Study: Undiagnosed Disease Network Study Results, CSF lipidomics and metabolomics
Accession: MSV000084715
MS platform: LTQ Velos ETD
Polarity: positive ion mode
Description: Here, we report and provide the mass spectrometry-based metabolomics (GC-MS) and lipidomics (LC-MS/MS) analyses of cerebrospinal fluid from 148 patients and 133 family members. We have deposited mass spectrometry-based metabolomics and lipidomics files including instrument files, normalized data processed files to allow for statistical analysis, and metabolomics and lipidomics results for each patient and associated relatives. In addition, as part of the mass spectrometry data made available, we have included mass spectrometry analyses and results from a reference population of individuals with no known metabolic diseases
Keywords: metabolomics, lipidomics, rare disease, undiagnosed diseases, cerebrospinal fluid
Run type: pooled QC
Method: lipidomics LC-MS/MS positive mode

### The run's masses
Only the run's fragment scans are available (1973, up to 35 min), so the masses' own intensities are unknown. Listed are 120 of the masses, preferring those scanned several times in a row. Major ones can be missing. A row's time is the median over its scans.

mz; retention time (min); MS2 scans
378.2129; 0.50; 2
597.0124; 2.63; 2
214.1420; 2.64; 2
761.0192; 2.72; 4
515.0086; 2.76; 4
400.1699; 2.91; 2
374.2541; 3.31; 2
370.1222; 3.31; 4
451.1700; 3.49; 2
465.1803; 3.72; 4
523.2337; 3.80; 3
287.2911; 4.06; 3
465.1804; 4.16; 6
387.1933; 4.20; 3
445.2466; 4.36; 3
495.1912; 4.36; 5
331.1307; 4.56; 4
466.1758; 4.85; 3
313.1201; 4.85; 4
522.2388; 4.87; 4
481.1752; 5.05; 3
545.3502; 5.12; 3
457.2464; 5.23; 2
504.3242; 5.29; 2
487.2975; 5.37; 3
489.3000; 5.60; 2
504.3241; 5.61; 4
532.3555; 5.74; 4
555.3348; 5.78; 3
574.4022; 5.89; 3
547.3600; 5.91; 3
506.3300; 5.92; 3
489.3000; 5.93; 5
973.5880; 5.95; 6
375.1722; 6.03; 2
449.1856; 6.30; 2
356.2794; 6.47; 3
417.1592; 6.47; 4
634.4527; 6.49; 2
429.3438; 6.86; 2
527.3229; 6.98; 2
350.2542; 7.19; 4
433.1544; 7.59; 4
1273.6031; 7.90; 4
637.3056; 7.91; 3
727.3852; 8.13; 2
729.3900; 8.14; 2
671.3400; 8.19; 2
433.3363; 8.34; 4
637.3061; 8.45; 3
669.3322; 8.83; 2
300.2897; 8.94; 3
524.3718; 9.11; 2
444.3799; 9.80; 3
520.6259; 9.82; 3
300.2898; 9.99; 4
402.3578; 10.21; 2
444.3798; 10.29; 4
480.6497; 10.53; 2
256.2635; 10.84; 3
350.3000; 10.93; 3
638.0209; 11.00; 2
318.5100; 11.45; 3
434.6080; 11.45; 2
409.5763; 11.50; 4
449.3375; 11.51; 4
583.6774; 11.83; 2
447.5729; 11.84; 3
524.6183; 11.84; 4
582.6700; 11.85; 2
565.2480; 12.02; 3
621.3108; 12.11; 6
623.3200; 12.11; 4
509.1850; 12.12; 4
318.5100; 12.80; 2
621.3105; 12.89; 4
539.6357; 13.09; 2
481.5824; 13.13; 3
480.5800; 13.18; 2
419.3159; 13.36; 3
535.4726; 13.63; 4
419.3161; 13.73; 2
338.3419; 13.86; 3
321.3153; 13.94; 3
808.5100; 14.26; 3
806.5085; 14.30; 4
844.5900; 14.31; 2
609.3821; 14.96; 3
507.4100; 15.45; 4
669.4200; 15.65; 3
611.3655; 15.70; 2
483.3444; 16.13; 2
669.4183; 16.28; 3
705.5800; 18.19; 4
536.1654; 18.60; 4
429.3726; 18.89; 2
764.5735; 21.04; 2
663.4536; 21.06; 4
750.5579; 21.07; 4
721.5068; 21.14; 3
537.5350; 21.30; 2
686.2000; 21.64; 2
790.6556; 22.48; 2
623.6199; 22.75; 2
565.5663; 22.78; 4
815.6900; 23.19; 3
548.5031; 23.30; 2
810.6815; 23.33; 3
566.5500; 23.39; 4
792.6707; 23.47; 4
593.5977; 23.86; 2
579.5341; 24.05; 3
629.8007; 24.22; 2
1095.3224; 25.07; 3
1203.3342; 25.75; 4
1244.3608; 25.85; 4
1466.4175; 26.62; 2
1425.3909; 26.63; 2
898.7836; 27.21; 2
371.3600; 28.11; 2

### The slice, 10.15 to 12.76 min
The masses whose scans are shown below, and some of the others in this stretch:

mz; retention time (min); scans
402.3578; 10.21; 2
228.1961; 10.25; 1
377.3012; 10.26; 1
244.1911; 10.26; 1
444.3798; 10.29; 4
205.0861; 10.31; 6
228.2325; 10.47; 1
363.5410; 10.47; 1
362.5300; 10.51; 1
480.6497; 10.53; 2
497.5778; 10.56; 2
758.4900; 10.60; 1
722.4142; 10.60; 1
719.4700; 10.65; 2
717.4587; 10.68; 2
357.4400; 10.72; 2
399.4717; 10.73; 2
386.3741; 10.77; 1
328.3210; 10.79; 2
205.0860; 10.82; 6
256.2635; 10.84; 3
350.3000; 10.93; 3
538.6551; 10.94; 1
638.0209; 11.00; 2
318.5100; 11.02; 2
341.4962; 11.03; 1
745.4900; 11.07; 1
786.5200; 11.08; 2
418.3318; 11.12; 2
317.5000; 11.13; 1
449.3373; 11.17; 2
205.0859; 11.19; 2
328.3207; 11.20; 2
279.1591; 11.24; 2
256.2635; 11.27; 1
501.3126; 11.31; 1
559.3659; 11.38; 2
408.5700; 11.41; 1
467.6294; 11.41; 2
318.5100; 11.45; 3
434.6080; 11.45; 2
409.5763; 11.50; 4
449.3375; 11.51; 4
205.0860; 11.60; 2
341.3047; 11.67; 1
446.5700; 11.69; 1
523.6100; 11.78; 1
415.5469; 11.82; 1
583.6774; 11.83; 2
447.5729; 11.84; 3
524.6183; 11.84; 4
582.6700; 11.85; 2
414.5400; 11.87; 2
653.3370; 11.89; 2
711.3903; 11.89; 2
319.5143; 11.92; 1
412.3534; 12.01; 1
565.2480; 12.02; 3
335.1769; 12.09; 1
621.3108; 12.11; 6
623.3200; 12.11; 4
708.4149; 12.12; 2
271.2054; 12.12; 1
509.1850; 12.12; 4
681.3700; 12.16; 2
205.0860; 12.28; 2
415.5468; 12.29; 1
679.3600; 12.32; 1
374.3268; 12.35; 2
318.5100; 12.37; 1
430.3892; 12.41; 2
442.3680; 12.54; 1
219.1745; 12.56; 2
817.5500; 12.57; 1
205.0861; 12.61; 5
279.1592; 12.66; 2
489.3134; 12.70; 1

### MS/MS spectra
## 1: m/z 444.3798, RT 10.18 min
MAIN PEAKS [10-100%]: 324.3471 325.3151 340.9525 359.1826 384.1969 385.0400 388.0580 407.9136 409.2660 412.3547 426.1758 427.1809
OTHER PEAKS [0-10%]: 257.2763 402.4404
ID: Likely siloxane background ion. A better scan would help confirm this. Estimated probability 0.93.

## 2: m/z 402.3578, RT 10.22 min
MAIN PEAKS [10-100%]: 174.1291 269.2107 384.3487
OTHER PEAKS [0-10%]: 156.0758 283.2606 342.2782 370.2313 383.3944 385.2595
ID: The ion is C23H48NO4+. A better scan would help confirm this.

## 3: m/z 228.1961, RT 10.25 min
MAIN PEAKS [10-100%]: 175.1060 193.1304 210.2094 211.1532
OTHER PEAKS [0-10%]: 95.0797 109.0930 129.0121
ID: The ion is C13H26NO2+. Some main peaks are unassigned, so the spectrum may be mixed.

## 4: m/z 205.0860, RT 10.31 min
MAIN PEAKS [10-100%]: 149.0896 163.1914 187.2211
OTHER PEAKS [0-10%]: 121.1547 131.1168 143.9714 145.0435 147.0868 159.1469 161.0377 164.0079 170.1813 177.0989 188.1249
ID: Tentative composition C12H13O3+. A better scan would help confirm this. Some main peaks are unassigned, so the spectrum may be mixed.

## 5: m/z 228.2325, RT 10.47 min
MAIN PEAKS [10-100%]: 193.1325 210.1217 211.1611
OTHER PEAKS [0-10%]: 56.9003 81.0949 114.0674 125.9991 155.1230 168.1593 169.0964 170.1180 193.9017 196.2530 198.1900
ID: Tentative composition C14H30NO+. A better scan would help confirm this. Some main peaks are unassigned, so the spectrum may be mixed.

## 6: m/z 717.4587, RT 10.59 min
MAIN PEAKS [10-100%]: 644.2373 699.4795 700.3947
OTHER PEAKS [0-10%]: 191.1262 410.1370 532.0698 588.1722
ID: Tentative composition C42H61N4O6+. A better scan would help confirm this. Some main peaks are unassigned, so the spectrum may be mixed.

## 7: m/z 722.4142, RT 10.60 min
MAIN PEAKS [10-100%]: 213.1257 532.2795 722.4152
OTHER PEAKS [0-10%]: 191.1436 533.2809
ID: [M+Na]+ of C42H57N3O6; best candidate, uncertain: Antioxidant TH-1790, Cc1cc(C(C)(C)C)c(O)c(C)c1Cn1c(=O)n(Cc2c(C)cc(C(C)(C)C)c(O)c2C)c(=O)n(Cc2c(C)cc(C(C)(C)C)c(O)c2C)c1=O. Estimated probability 0.57. Class: Benzene and substituted derivatives.
Assigned peaks:
191.1436 = C13H19O+
213.1257 = C13H18NaO+
722.4152 = C42H57N3NaO6+ (precursor)
Ranked candidates for C42H57N3O6 [M+Na]+:
Antioxidant TH-1790, Cc1cc(C(C)(C)C)c(O)c(C)c1Cn1c(=O)n(Cc2c(C)cc(C(C)(C)C)c(O)c2C)c(=O)n(Cc2c(C)cc(C(C)(C)C)c(O)c2C)c1=O 0.57
CCc1cc(Cn2c(=O)n(Cc3cc(CC)c(O)c(C(C)(C)C)c3)c(=O)n(Cc3cc(CC)c(O)c(C(C)(C)C)c3)c2=O)cc(C(C)(C)C)c1O 0.04
CC(C)c1cc(Cn2c(=O)n(Cc3cc(C(C)C)c(O)c(C(C)C)c3)c(=O)n(Cc3cc(C(C)C)c(O)c(C(C)C)c3)c2=O)cc(C(C)C)c1O 0.04
none of these 0.35

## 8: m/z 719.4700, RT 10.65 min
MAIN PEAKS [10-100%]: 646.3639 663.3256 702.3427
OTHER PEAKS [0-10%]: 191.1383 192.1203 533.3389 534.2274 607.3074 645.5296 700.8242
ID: Tentative composition C36H72KO11+. Another ion of the same compound would help confirm this. Some main peaks are unassigned, so the spectrum may be mixed.

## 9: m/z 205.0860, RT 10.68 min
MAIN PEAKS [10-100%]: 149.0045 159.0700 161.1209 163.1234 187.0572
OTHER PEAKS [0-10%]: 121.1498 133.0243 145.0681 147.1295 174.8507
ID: Tentative composition C12H13O3+. Possibly formed in the source. Some main peaks are unassigned, so the spectrum may be mixed.

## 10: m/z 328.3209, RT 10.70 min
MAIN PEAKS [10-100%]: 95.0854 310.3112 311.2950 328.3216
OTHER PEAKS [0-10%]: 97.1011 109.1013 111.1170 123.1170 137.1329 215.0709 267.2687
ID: Likely NAE 18:0, CCCCCCCCCCCCCCCCCC(=O)NCCO or a close isomer (C20H41NO2, [M+H]+). Estimated probability 0.70. Class: Organonitrogen compounds.
Assigned peaks:
95.0854 = C7H11+
97.1011 = C7H13+
109.1013 = C8H13+
123.1170 = C9H15+
267.2687 = C18H35O+
310.3112 = C20H40NO+
311.2950 = C20H39O2+
328.3216 = C20H42NO2+ (precursor)

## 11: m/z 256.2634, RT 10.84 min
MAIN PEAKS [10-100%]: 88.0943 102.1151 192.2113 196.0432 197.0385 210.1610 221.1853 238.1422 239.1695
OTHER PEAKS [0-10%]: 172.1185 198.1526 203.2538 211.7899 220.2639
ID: Tentative composition C16H34NO+.

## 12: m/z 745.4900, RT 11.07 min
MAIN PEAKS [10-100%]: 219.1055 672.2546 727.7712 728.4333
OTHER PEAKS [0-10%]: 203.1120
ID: Tentative composition C44H65N4O6+. Another ion of the same compound would help confirm this. Estimated probability 0.61.
Assigned peaks:
219.1055 = C16H13N+•

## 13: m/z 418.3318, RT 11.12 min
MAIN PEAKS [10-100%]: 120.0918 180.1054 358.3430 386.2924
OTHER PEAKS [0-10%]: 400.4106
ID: The ion is C26H44NO3+. A better scan would help confirm this. Some main peaks are unassigned, so the spectrum may be mixed.

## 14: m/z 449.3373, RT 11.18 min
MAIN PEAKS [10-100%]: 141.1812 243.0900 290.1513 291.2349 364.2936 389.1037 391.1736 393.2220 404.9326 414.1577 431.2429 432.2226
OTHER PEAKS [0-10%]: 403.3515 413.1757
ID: Tentative composition C26H45N2O4+. Some main peaks are unassigned, so the spectrum may be mixed.

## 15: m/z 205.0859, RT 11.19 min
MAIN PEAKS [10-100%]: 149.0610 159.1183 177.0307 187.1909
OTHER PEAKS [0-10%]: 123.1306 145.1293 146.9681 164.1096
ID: Tentative composition C12H13O3+. Estimated probability 0.74.
Assigned peaks:
149.0610 = C9H9O2+

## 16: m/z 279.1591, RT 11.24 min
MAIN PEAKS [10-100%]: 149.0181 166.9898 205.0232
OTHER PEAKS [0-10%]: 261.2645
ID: Tentative composition C16H23O4+. Some main peaks are unassigned, so the spectrum may be mixed.

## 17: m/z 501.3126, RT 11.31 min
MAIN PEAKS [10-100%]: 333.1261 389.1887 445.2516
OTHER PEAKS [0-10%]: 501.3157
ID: Likely formula C30H45O4P ([M+H]+, ion C30H46O4P+). Estimated probability 0.78.
Assigned peaks:
333.1261 = C18H22O4P+
389.1887 = C22H30O4P+
445.2516 = C26H38O4P+
501.3157 = C30H46O4P+ (precursor)
Ranked candidates for C30H45O4P [M+H]+:
CC1c2cc(C(C)(C)C)cc(C(C)(C)C)c2OP(=O)(O)Oc2c1cc(C(C)(C)C)cc2C(C)(C)C 0.22
Cc1c(C(C)(C)C)cc(C(C)(C)C)c2c1-c1c(C)c(C(C)(C)C)cc(C(C)(C)C)c1OP(=O)(O)O2 0.06
CC(C)(C)c1cc2c(c(C(C)(C)C)c1)OP(=O)(O)Oc1c(cc(C(C)(C)C)cc1C(C)(C)C)CC2 0.04
none of these 0.68

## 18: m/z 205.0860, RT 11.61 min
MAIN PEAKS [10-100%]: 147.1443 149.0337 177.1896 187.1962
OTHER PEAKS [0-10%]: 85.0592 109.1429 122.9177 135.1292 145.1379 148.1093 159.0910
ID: Tentative composition C12H13O3+. A better scan would help confirm this. Some main peaks are unassigned, so the spectrum may be mixed.

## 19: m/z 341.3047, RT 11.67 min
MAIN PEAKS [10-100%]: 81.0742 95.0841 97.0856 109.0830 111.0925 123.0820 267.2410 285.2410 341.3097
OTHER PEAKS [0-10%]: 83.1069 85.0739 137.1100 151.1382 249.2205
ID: Neutral losses: C4H8 to 285.2410. By mass alone: 111.0925 C6H11N2+. No confident formula. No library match.

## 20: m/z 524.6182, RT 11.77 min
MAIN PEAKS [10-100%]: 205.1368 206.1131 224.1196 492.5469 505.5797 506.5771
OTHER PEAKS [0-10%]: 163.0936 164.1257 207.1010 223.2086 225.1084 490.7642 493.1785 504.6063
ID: Likely inorganic or metal-containing ion. Estimated probability 0.80.

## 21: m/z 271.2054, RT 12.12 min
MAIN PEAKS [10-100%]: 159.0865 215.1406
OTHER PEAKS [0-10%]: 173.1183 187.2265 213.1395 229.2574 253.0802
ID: The ion is C19H27O+. A better scan would help confirm this. Some main peaks are unassigned, so the spectrum may be mixed.

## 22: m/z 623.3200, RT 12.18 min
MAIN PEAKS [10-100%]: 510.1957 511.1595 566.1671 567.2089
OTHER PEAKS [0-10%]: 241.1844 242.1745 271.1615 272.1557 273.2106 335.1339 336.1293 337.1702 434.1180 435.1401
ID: Tentative composition C33H51O7P2+. What was isolated is the M+2 isotope of that ion.

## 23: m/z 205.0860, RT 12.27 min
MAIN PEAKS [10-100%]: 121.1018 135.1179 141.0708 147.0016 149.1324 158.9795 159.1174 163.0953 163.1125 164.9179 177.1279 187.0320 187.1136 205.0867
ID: Tentative composition C12H13O3+. A better scan would help confirm this.

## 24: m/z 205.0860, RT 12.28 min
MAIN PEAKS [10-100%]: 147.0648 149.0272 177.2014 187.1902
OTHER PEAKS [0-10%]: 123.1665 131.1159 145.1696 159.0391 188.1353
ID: Tentative composition C12H13O3+. A better scan would help confirm this. Some main peaks are unassigned, so the spectrum may be mixed.

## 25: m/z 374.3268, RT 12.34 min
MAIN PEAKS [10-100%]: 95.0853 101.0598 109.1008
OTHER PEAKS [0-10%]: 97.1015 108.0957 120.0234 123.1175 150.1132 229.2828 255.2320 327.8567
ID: Likely formula C21H40O4 ([M+NH4]+, ion C21H44NO4+). Estimated probability 0.83. Class: Fatty Acyls.
Assigned peaks:
95.0853 = C7H11+
97.1015 = C7H13+
101.0598 = C5H9O2+
109.1008 = C8H13+
123.1175 = C9H15+
150.1132 = C6H16NO3+
255.2320 = C16H31O2+

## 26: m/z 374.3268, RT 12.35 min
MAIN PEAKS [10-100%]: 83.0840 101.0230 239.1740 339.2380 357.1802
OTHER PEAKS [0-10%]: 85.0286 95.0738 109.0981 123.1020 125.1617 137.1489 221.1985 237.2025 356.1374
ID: Tentative composition C21H44NO4+. A better scan would help confirm this. Some main peaks are unassigned, so the spectrum may be mixed.

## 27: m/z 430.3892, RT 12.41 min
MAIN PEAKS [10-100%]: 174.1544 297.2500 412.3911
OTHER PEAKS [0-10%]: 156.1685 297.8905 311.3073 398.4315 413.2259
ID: The ion is C25H52NO4+. A better scan would help confirm this. Some main peaks are unassigned, so the spectrum may be mixed.

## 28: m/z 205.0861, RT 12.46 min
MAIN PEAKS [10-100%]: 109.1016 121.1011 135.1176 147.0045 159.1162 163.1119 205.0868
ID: Tentative composition C12H13O3+. A better scan would help confirm this.

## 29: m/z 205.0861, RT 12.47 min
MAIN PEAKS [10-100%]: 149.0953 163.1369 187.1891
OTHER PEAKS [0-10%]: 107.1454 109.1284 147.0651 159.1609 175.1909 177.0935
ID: Tentative composition C12H13O3+. Estimated probability 0.71.
Assigned peaks:
149.0953 = C10H13O+
Ranked candidates for C12H12O3 [M+H]+:
4-ethyl-7-methoxycoumarin, CCc1cc(=O)oc2cc(OC)ccc12 0.34
6-methoxy-2,3-dimethyl-1-benzofuran-5-carbaldehyde, COc1cc2oc(C)c(C)c2cc1C=O 0.04
6-methoxy-4,7-dimethylchromen-2-one, COc1cc2c(C)cc(=O)oc2cc1C 0.03
none of these 0.59

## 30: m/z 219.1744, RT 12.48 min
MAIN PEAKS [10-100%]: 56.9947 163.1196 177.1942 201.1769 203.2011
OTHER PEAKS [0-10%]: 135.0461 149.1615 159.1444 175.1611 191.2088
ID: Tentative composition C15H23O+. A better scan would help confirm this. Some main peaks are unassigned, so the spectrum may be mixed.

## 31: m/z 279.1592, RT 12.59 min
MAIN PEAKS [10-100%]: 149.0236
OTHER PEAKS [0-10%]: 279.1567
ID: Likely formula C16H22O4 ([M+H]+, ion C16H23O4+). Estimated probability 0.90. Class: Benzene and substituted derivatives.
Assigned peaks:
149.0236 = C8H5O3+
279.1567 = C16H23O4+ (precursor)

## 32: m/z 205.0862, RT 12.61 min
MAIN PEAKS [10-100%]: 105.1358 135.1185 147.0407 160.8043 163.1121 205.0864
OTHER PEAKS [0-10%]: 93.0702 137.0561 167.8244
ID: Tentative composition C12H13O3+. A better scan would help confirm this.

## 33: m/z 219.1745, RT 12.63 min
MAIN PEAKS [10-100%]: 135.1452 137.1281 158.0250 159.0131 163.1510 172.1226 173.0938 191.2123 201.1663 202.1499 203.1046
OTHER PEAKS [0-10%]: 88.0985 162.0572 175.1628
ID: Tentative composition C15H23O+. A better scan would help confirm this. Some main peaks are unassigned, so the spectrum may be mixed.

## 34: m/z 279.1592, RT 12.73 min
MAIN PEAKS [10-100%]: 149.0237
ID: Likely formula C16H22O4 ([M+H]+, ion C16H23O4+). Estimated probability 0.86. Class: Benzene and substituted derivatives.
Assigned peaks:
149.0237 = C8H5O3+

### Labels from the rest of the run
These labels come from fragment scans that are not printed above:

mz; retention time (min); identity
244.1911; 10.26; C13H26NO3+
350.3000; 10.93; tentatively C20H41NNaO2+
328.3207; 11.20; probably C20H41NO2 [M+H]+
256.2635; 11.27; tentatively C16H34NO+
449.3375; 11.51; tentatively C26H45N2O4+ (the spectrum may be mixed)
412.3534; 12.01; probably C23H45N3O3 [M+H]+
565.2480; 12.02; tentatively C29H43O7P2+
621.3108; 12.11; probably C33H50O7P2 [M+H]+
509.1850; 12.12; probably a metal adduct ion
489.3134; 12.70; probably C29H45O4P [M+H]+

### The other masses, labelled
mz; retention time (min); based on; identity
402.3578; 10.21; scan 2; probably C23H48NO4+
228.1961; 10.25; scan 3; probably C13H26NO2+ (the spectrum may be mixed)
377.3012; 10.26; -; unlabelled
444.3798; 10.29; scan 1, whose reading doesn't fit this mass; unlabelled
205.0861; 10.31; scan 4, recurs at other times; tentatively C12H13O3+ (the spectrum may be mixed) (perhaps background, or a peak's tail)
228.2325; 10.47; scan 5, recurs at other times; tentatively C14H30NO+ (the spectrum may be mixed) (perhaps background, or a peak's tail)
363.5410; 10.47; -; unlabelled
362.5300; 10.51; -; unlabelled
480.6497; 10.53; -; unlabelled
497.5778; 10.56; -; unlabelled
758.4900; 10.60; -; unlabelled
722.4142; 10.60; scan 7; tentatively Antioxidant TH-1790, C42H57N3O6 [M+Na]+, usually a lab contaminant
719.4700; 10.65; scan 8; tentatively C36H72KO11+ (the spectrum may be mixed)
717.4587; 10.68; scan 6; tentatively C42H61N4O6+ (the spectrum may be mixed)
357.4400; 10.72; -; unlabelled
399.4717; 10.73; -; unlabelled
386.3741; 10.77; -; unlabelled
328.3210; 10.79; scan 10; likely NAE 18:0 or an isomer, C20H41NO2 [M+H]+
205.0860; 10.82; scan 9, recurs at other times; tentatively C12H13O3+ (the spectrum may be mixed) (perhaps background, or a peak's tail)
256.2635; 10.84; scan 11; tentatively C16H34NO+
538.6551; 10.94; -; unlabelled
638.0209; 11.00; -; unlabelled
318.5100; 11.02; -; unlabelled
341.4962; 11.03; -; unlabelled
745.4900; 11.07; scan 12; tentatively C44H65N4O6+
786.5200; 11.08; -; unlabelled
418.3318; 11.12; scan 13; probably C26H44NO3+ (the spectrum may be mixed)
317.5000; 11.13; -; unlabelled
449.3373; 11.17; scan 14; tentatively C26H45N2O4+ (the spectrum may be mixed)
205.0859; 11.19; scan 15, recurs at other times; tentatively C12H13O3+ (perhaps background, or a peak's tail)
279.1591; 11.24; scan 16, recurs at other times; tentatively C16H23O4+ (the spectrum may be mixed) (perhaps background, or a peak's tail)
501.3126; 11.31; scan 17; probably C30H45O4P [M+H]+
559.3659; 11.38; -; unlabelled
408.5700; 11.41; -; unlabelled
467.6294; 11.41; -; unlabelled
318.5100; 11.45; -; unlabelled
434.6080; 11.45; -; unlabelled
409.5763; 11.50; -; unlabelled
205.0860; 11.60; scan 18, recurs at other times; tentatively C12H13O3+ (the spectrum may be mixed) (perhaps background, or a peak's tail)
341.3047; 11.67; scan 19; unlabelled
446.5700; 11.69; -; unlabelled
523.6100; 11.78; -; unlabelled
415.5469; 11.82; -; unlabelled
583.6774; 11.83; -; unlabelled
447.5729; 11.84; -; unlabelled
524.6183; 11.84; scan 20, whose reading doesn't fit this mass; unlabelled
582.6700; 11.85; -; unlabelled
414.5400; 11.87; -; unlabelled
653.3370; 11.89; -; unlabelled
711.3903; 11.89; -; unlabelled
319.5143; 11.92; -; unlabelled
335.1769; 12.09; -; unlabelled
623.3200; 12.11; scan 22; perhaps an isotope peak of C33H51O7P2+
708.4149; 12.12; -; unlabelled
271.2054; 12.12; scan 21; probably C19H27O+ (the spectrum may be mixed)
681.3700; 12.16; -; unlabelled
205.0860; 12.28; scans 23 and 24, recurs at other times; tentatively C12H13O3+ (perhaps background, or a peak's tail)
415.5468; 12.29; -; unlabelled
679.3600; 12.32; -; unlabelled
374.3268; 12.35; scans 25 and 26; probably C21H40O4 [M+NH4]+
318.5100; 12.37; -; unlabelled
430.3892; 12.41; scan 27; probably C25H52NO4+ (the spectrum may be mixed)
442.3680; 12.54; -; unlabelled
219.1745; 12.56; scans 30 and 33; tentatively C15H23O+ (the spectrum may be mixed)
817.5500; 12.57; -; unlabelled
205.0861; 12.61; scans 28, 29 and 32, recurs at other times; tentatively C12H13O3+ (perhaps background, or a peak's tail)
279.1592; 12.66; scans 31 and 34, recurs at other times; probably C16H22O4 [M+H]+ (perhaps background, or a peak's tail)